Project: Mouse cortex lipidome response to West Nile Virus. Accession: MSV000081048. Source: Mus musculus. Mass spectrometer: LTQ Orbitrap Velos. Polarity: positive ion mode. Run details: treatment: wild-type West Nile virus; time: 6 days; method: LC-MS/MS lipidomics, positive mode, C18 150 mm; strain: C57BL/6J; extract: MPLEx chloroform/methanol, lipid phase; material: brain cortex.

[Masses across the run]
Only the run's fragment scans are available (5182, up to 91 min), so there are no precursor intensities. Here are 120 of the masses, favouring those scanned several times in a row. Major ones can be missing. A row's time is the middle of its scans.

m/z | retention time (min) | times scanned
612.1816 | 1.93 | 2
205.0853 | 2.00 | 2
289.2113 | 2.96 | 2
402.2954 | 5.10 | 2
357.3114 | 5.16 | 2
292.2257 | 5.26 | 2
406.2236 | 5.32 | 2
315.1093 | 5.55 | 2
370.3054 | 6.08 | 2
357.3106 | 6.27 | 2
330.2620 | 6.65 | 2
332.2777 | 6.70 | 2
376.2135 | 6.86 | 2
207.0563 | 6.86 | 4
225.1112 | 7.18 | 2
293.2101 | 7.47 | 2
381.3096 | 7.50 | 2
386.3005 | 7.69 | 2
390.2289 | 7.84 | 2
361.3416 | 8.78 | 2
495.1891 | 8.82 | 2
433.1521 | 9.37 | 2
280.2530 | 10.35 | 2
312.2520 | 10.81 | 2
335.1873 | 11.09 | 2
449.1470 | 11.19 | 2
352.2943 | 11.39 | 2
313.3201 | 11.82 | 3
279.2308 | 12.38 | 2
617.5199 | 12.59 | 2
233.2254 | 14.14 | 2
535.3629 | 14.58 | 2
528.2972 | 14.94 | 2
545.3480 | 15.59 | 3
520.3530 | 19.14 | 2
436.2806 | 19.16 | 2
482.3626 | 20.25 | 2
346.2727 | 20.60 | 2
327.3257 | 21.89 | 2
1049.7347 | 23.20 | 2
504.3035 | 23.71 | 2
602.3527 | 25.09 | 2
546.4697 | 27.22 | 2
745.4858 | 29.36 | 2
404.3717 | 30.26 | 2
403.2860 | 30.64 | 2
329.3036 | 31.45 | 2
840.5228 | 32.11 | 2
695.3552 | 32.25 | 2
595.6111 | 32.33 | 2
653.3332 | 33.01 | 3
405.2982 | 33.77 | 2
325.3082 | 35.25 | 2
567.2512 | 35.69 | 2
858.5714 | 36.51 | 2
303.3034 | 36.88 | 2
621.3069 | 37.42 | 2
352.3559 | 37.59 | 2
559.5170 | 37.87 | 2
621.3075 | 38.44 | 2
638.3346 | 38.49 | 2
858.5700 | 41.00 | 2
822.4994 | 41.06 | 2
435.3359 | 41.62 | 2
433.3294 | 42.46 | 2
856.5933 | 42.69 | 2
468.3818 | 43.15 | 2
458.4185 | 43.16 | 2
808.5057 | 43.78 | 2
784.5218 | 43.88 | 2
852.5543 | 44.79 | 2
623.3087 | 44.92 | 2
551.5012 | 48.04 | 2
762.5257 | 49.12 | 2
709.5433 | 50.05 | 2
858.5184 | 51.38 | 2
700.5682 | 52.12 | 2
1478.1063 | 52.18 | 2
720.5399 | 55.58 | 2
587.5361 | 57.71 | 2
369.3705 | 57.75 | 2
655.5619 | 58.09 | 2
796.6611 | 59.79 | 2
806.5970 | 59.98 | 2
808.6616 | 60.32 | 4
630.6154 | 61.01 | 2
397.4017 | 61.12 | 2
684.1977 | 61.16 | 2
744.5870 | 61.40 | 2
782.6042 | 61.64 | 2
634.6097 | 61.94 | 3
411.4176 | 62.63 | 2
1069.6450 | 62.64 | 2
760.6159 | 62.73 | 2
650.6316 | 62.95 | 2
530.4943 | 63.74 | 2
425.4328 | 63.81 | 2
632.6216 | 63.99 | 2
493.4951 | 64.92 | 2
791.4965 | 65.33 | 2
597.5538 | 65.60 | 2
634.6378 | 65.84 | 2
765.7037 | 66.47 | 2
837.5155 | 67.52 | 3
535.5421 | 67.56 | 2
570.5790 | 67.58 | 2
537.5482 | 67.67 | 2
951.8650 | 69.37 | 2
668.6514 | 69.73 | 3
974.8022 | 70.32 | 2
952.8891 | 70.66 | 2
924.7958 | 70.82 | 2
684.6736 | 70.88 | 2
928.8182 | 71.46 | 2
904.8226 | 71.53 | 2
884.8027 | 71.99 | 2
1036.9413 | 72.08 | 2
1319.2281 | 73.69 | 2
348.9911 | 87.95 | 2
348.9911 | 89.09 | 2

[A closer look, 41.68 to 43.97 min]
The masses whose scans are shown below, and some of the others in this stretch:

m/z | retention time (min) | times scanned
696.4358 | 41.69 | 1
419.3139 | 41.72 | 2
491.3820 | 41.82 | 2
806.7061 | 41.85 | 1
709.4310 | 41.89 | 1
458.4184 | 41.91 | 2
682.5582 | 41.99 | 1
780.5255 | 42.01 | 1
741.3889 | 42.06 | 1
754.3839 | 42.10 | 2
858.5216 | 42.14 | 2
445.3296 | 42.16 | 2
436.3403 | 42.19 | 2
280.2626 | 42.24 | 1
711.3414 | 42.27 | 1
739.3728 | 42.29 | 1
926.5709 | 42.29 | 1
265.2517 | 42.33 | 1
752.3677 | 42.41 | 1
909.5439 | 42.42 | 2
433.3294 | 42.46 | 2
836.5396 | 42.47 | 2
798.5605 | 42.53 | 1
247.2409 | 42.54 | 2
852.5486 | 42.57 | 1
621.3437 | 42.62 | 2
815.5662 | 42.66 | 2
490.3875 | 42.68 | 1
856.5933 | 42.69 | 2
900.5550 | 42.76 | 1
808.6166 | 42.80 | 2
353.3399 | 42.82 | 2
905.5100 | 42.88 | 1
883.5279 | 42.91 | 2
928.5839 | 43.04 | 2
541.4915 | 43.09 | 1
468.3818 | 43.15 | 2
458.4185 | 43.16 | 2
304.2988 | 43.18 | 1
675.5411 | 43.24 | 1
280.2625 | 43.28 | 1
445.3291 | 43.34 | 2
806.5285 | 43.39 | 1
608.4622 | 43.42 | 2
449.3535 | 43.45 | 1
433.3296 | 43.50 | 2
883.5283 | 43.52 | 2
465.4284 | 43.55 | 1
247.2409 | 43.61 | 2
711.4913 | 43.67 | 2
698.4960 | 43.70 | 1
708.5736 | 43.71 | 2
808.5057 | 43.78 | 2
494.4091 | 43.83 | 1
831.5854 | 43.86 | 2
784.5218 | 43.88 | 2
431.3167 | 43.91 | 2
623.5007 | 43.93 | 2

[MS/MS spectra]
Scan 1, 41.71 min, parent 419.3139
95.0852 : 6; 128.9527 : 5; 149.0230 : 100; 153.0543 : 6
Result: Ion formula C26H43O4+; adduct and structure open. (p = 0.93). Likely class: Benzene and substituted derivatives.
Fragment ions:
  95.0852: C7H11+
  149.0230: C8H5O3+
  153.0543: C8H9O3+
Chance of each structure for C26H42O4 [M+H]+:
  Diisononyl phthalate, CC(C)CCCCCCOC(=O)c1ccccc1C(=O)OCCCCCCC(C)C, p=9%
  Octyl decyl phthalate, CCCCCCCCCCOC(=O)c1ccccc1C(=O)OCCCCCCCC, p=6%
  1-O-dodecyl 2-O-(4-methylpentyl) benzene-1,2-dicarboxylate, CCCCCCCCCCCCOC(=O)c1ccccc1C(=O)OCCCC(C)C, p=5%
  Dinonyl phthalate, CCCCCCCCCOC(=O)c1ccccc1C(=O)OCCCCCCCCC, p=4%
  2-O-butan-2-yl 1-O-tetradecyl benzene-1,2-dicarboxylate, CCCCCCCCCCCCCCOC(=O)c1ccccc1C(=O)OC(C)CC, p=3%
  something else, p=73%

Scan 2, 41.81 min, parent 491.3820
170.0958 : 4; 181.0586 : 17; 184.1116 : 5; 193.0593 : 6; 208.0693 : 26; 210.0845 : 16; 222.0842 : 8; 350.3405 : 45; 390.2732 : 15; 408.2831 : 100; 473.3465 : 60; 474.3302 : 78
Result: Ion formula probably C29H51N2O4+. A better scan would help confirm this. Much of the strong signal is not assigned to this ion.

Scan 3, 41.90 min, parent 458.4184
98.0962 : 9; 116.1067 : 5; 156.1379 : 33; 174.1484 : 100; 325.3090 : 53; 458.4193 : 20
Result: Ion C27H56NO4+, likely [M+H]+ of C27H55NO4; structure open. (p = 0.94).
Fragment ions:
  98.0962: C6H12N+
  116.1067: C6H14NO+
  156.1379: C9H18NO+
  174.1484: C9H20NO2+
  325.3090: C21H41O2+
  458.4193: C27H56NO4+ (precursor)
Chance of each structure for C27H55NO4 [M+H]+:
  CCCCCCCCCCCCCCCCCC(=O)OC(C)CN(CC(C)O)CC(C)O (in silico), p=10%
  something else, p=90%

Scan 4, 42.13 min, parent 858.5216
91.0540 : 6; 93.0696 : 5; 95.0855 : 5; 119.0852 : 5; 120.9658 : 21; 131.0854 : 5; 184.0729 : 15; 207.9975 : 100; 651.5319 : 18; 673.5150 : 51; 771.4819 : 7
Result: Ion C46H78NNaO10P+, likely [M+Na]+ of C46H78NO10P; structure open. (p = 0.97). Likely class: Glycerophospholipids.
Fragment ions:
  91.0540: C7H7+
  93.0696: C7H9+
  95.0855: C7H11+
  119.0852: C9H11+
  131.0854: C10H11+
  207.9975: C3H8NNaO6P+

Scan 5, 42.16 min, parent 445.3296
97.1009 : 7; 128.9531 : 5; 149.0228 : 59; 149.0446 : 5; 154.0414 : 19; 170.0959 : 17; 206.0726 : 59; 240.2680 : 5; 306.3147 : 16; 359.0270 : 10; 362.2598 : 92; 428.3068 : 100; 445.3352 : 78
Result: Likely siloxane background ion. A better scan would help confirm this. (p = 0.93)

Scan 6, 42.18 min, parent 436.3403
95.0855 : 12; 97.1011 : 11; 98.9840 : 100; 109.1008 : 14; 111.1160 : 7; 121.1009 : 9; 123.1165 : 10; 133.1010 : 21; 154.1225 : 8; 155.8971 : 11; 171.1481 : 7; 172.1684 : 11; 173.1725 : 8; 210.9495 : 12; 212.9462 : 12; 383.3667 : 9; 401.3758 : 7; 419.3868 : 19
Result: Ion formula probably C26H46NO4+. Much of the strong signal is not assigned to this ion.

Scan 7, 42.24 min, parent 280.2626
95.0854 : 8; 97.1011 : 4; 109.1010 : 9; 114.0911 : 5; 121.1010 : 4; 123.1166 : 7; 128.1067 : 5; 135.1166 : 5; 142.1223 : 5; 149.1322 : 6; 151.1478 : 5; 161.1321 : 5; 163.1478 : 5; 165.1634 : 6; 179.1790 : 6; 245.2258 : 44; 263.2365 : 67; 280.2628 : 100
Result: Ion formula C18H34NO+; adduct and structure open. (p = 1.00). Likely class: Fatty Acyls.
Fragment ions:
  95.0854: C7H11+
  97.1011: C7H13+
  109.1010: C8H13+
  114.0911: C6H12NO+
  121.1010: C9H13+
  123.1166: C9H15+
  128.1067: C7H14NO+
  135.1166: C10H15+
  142.1223: C8H16NO+
  149.1322: C11H17+
  151.1478: C11H19+
  163.1478: C12H19+
  165.1634: C12H21+
  179.1790: C13H23+
  245.2258: C18H29+ (loss of H2O + NH3)
  263.2365: C18H31O+ (loss of NH3)
  280.2628: C18H34NO+ (precursor)

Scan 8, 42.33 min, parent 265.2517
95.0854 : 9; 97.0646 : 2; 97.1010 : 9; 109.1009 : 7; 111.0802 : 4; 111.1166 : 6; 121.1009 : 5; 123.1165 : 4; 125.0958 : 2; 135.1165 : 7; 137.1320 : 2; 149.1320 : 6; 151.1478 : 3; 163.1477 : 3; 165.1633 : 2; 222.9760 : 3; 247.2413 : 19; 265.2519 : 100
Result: Ion formula C18H33O+; adduct and structure open. (p = 1.00). Likely class: Fatty Acyls.
Fragment ions:
  95.0854: C7H11+
  97.0646: C6H9O+
  97.1010: C7H13+
  109.1009: C8H13+
  111.0802: C7H11O+
  111.1166: C8H15+
  121.1009: C9H13+
  123.1165: C9H15+
  125.0958: C8H13O+
  135.1165: C10H15+
  137.1320: C10H17+
  149.1320: C11H17+
  151.1478: C11H19+
  163.1477: C12H19+
  165.1633: C12H21+
  247.2413: C18H31+ (loss of H2O)
  265.2519: C18H33O+ (precursor)

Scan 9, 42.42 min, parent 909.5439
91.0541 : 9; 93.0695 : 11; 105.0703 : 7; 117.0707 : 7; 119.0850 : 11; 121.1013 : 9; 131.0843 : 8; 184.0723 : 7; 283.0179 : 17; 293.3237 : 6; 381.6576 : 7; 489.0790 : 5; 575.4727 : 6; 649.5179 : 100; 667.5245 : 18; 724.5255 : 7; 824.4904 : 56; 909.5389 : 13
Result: Likely the lipid PI 40:7 (C49H81O13P, [M+H]+). (p = 0.84).
Fragment ions:
  91.0541: C7H7+
  93.0695: C7H9+
  105.0703: C8H9+
  119.0850: C9H11+
  121.1013: C9H13+
  131.0843: C10H11+
  909.5389: C49H82O13P+ (precursor)

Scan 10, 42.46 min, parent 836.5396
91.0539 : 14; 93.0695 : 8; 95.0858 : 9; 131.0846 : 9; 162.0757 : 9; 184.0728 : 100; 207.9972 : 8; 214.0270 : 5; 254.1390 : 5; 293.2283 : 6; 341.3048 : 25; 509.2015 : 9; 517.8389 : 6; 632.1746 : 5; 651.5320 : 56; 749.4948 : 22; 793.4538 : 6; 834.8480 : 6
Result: PS 40:6, C46H78NO10P, [M+H]+; phosphatidylserine by its class-specific fragments. Sum composition; the individual chains are not resolved.
Fragment ions:
  91.0539: C7H7+
  93.0695: C7H9+
  95.0858: C7H11+
  131.0846: C10H11+
  162.0757: C6H12NO4+
  254.1390: C13H20NO4+
  341.3048: C21H41O3+

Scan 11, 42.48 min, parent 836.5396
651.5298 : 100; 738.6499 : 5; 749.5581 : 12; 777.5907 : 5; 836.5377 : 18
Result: Fragments are those of a phosphatidylserine. Mass fits PS 40:6, C46H78NO10P, as [M+H]+.

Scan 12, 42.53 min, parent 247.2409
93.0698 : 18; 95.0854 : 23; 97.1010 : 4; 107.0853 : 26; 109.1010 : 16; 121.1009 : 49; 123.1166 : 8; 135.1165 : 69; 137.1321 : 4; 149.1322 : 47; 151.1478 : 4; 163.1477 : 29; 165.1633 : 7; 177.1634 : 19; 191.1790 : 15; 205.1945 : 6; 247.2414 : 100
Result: Ion formula C18H31+; adduct and structure open. (p = 1.00).
Fragment ions:
  93.0698: C7H9+
  95.0854: C7H11+
  97.1010: C7H13+
  107.0853: C8H11+
  109.1010: C8H13+
  121.1009: C9H13+
  123.1166: C9H15+
  135.1165: C10H15+
  137.1321: C10H17+
  149.1322: C11H17+ (loss of C7H14)
  151.1478: C11H19+ (loss of C7H12)
  163.1477: C12H19+ (loss of C6H12)
  165.1633: C12H21+ (loss of C6H10)
  177.1634: C13H21+ (loss of C5H10)
  191.1790: C14H23+ (loss of C4H8)
  205.1945: C15H25+ (loss of C3H6)
  247.2414: C18H31+ (precursor)

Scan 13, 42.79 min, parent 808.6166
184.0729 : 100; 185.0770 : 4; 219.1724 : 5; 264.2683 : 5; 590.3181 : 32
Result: Ion formula C47H87NO7P+; adduct and structure open. (p = 0.92). Likely class: Glycerophospholipids.
Fragment ions:
  184.0729: C5H15NO4P+
  264.2683: C18H34N+

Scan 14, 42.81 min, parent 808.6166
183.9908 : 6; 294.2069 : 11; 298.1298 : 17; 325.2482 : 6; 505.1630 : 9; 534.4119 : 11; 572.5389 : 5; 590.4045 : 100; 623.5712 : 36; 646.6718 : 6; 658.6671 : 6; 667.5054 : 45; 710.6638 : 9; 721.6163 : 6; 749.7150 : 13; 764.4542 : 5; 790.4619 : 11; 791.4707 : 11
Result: Ion formula C47H87NO7P+; adduct and structure open. A better scan would help confirm this.

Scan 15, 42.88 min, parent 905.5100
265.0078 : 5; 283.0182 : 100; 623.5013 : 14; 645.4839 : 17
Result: [M+Na]+ of PI 38:6, C47H79O13P. (p = 0.98).
Fragment ions:
  265.0078: C6H11NaO8P+
  283.0182: C6H13NaO9P+

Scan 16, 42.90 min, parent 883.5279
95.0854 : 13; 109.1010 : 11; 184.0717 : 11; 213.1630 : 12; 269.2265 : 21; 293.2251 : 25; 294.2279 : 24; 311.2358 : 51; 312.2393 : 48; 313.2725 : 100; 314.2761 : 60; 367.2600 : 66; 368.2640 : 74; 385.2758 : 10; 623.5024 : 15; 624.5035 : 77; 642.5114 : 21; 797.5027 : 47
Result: Comes out with scan 15, and together they fit one molecule, C47H79O13P, as [M+Na]+ there and [M+H]+ here. [M+H]+ of PI 38:6, C47H79O13P. (p = 0.91).
Fragment ions:
  95.0854: C7H11+
  109.1010: C8H13+
  213.1630: C16H21+
  269.2265: C20H29+
  293.2251: C22H29+
  311.2358: C22H31O+
  313.2725: C19H37O3+
  367.2600: C18H40O5P+
  642.5114: C41H71O3P+•

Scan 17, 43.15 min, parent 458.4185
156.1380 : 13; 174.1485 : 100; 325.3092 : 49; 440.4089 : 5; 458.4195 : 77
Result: Ion C27H56NO4+, likely [M+H]+ of C27H55NO4; structure open. (p = 0.94). Likely class: Fatty Acyls.
Fragment ions:
  156.1380: C9H18NO+
  174.1485: C9H20NO2+
  325.3092: C21H41O2+
  440.4089: C27H54NO3+ (loss of H2O)
  458.4195: C27H56NO4+ (precursor)
Chance of each structure for C27H55NO4 [M+H]+:
  CCCCCCCCCCCCCCCCCC(=O)OC(C)CN(CC(C)O)CC(C)O (in silico), p=10%
  something else, p=90%

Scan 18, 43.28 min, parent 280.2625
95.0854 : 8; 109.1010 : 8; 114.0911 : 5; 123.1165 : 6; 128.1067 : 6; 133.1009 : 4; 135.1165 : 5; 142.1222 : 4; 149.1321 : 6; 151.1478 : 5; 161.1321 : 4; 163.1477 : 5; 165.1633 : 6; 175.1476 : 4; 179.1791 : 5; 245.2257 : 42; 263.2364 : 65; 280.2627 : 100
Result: Ion formula C18H34NO+; adduct and structure open. (p = 1.00). Likely class: Fatty Acyls.
Fragment ions:
  95.0854: C7H11+
  109.1010: C8H13+
  114.0911: C6H12NO+
  123.1165: C9H15+
  128.1067: C7H14NO+
  133.1009: C10H13+
  135.1165: C10H15+
  142.1222: C8H16NO+
  149.1321: C11H17+
  151.1478: C11H19+
  163.1477: C12H19+
  165.1633: C12H21+
  179.1791: C13H23+
  245.2257: C18H29+ (loss of H2O + NH3)
  263.2364: C18H31O+ (loss of NH3)
  280.2627: C18H34NO+ (precursor)

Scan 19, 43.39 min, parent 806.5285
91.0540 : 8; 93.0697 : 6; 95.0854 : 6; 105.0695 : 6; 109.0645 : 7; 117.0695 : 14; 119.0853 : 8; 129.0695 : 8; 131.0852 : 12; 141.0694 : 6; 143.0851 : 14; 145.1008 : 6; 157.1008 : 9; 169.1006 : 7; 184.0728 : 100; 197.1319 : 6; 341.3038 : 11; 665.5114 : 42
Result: Ion formula C45H77NO9P+; adduct and structure open. (p = 0.92). Likely class: Glycerophospholipids.
Fragment ions:
  91.0540: C7H7+
  93.0697: C7H9+
  95.0854: C7H11+
  105.0695: C8H9+
  109.0645: C7H9O+
  117.0695: C9H9+
  119.0853: C9H11+
  129.0695: C10H9+
  131.0852: C10H11+
  141.0694: C11H9+
  143.0851: C11H11+
  145.1008: C11H13+
  157.1008: C12H13+
  169.1006: C13H13+
  184.0728: C5H15NO4P+
  197.1319: C15H17+
  341.3038: C21H41O3+
  665.5114: C43H69O5+

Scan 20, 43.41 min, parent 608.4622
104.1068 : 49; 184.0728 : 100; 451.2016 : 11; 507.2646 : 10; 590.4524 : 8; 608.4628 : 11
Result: Lipid: LPC 24:0 (C32H66NO7P, [M+H]+).
Fragment ions:
  104.1068: C5H14NO+
  184.0728: C5H15NO4P+
  590.4524: C32H65NO6P+ (loss of H2O)
  608.4628: C32H67NO7P+ (precursor)

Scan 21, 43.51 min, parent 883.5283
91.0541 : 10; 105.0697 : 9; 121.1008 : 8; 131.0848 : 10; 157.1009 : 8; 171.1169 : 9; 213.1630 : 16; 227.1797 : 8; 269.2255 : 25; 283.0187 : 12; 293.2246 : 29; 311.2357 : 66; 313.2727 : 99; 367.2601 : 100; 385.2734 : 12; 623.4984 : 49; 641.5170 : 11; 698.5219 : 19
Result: [M+H]+ of PI 38:6, C47H79O13P. (p = 0.93).
Fragment ions:
  91.0541: C7H7+
  105.0697: C8H9+
  121.1008: C9H13+
  131.0848: C10H11+
  157.1009: C12H13+
  171.1169: C13H15+
  213.1630: C16H21+
  227.1797: C17H23+
  269.2255: C20H29+
  311.2357: C22H31O+
  313.2727: C19H37O3+
  367.2601: C18H40O5P+
  385.2734: C25H37O3+
  623.4984: C34H72O7P+
  698.5219: C40H75O7P+•

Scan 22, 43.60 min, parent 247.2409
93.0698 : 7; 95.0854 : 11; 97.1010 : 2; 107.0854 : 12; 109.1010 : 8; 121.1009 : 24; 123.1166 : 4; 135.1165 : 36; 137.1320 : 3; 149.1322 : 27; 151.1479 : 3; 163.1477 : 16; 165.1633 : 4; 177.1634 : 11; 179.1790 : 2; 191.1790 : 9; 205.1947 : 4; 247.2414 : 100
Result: Ion formula C18H31+; adduct and structure open. (p = 1.00).
Fragment ions:
  93.0698: C7H9+
  95.0854: C7H11+
  97.1010: C7H13+
  107.0854: C8H11+
  109.1010: C8H13+
  121.1009: C9H13+
  123.1166: C9H15+
  135.1165: C10H15+
  137.1320: C10H17+
  149.1322: C11H17+ (loss of C7H14)
  151.1479: C11H19+ (loss of C7H12)
  163.1477: C12H19+ (loss of C6H12)
  165.1633: C12H21+ (loss of C6H10)
  177.1634: C13H21+ (loss of C5H10)
  179.1790: C13H23+ (loss of C5H8)
  191.1790: C14H23+ (loss of C4H8)
  205.1947: C15H25+ (loss of C3H6)
  247.2414: C18H31+ (precursor)

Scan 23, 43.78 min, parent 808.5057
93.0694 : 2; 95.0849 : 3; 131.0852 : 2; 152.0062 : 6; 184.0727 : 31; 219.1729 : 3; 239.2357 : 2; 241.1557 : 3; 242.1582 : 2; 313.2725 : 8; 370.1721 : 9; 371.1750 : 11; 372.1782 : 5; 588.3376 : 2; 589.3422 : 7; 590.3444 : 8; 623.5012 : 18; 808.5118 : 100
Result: Level 3: PS 38:6 | C44H74NO10P | [M+H]+.
Fragment ions:
  93.0694: C7H9+
  95.0849: C7H11+
  131.0852: C10H11+
  219.1729: C15H23O+
  239.2357: C16H31O+
  241.1557: C10H26O4P+
  313.2725: C19H37O3+
  371.1750: C22H28O3P+
  590.3444: C29H53NO9P+
  808.5118: C44H75NO10P+ (precursor)

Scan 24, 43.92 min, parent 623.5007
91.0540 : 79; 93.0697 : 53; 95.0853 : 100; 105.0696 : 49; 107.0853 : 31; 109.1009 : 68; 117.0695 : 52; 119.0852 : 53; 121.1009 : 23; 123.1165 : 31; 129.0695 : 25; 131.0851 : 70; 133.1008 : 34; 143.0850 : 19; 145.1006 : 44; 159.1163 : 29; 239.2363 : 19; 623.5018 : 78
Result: Ion C41H67O4+, likely [M+H-H2O]+ of C41H68O5; structure open. (p = 0.96). Likely class: Glycerolipids.
Fragment ions:
  91.0540: C7H7+
  93.0697: C7H9+
  95.0853: C7H11+
  105.0696: C8H9+
  107.0853: C8H11+
  109.1009: C8H13+
  117.0695: C9H9+
  119.0852: C9H11+
  121.1009: C9H13+
  123.1165: C9H15+
  129.0695: C10H9+
  131.0851: C10H11+
  133.1008: C10H13+
  143.0850: C11H11+
  145.1006: C11H13+
  159.1163: C12H15+
  239.2363: C16H31O+
  623.5018: C41H67O4+ (precursor)

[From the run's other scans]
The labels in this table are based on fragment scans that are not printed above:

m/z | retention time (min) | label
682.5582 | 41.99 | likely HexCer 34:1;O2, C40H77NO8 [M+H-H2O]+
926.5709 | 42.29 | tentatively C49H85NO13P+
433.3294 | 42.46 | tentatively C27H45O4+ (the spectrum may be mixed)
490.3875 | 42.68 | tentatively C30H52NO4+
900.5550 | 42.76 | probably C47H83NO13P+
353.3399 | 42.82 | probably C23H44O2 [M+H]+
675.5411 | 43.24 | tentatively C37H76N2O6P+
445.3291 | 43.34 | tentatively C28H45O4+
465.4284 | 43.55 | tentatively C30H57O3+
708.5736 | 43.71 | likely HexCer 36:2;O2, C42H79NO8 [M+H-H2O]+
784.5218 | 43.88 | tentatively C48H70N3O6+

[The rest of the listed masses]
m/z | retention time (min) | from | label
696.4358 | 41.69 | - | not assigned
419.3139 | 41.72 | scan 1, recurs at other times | C26H43O4+ (perhaps background, or a peak's tail)
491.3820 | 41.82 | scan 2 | tentatively C29H51N2O4+ (the spectrum may be mixed)
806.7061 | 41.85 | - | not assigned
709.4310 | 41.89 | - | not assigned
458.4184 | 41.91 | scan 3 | probably C27H55NO4 [M+H]+
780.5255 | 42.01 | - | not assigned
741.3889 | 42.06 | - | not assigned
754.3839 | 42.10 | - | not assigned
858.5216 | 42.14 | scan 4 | probably C46H78NO10P [M+Na]+
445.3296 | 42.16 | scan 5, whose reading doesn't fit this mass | not assigned
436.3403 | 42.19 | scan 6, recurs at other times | tentatively C26H46NO4+ (the spectrum may be mixed) (perhaps background, or a peak's tail)
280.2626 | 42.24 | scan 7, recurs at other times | C18H34NO+ (perhaps background, or a peak's tail)
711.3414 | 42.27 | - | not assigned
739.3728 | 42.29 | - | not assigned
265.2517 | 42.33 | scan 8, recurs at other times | C18H33O+ (perhaps background, or a peak's tail)
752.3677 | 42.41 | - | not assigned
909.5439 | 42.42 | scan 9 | likely PI 40:7, C49H81O13P [M+H]+
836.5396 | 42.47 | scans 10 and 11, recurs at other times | PS 40:6, C46H78NO10P [M+H]+ (perhaps background, or a peak's tail)
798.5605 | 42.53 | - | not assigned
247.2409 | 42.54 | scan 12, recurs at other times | C18H31+ (perhaps background, or a peak's tail)
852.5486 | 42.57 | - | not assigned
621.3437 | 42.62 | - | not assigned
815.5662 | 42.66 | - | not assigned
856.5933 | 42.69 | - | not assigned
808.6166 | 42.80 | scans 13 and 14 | C47H87NO7P+
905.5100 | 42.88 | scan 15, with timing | probably [M+Na]+ of the molecule that gives 883.5279 (PI 38:6)
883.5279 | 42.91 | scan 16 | PI 38:6, C47H79O13P [M+H]+
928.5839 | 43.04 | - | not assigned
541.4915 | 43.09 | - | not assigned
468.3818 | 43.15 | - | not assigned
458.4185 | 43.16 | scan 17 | probably C27H55NO4 [M+H]+
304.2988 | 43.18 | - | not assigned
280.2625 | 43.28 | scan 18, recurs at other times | C18H34NO+ (perhaps background, or a peak's tail)
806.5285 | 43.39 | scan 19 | C45H77NO9P+
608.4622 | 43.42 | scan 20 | LPC 24:0, C32H66NO7P [M+H]+
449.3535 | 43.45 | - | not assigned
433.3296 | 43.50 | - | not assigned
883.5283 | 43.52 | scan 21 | PI 38:6, C47H79O13P [M+H]+
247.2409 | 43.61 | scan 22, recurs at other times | C18H31+ (perhaps background, or a peak's tail)
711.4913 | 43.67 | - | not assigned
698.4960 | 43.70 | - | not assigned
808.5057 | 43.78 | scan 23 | PS 38:6, C44H74NO10P [M+H]+
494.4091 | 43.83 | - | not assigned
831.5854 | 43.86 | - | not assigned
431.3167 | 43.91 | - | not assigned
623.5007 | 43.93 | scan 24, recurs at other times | probably C41H68O5 [M+H-H2O]+ (perhaps background, or a peak's tail)

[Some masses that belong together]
- At 42.91 min, 2 masses probably come from one molecule, PI 38:6 (C47H79O13P): 883.5279 [M+H]+ and 905.5100 [M+Na]+.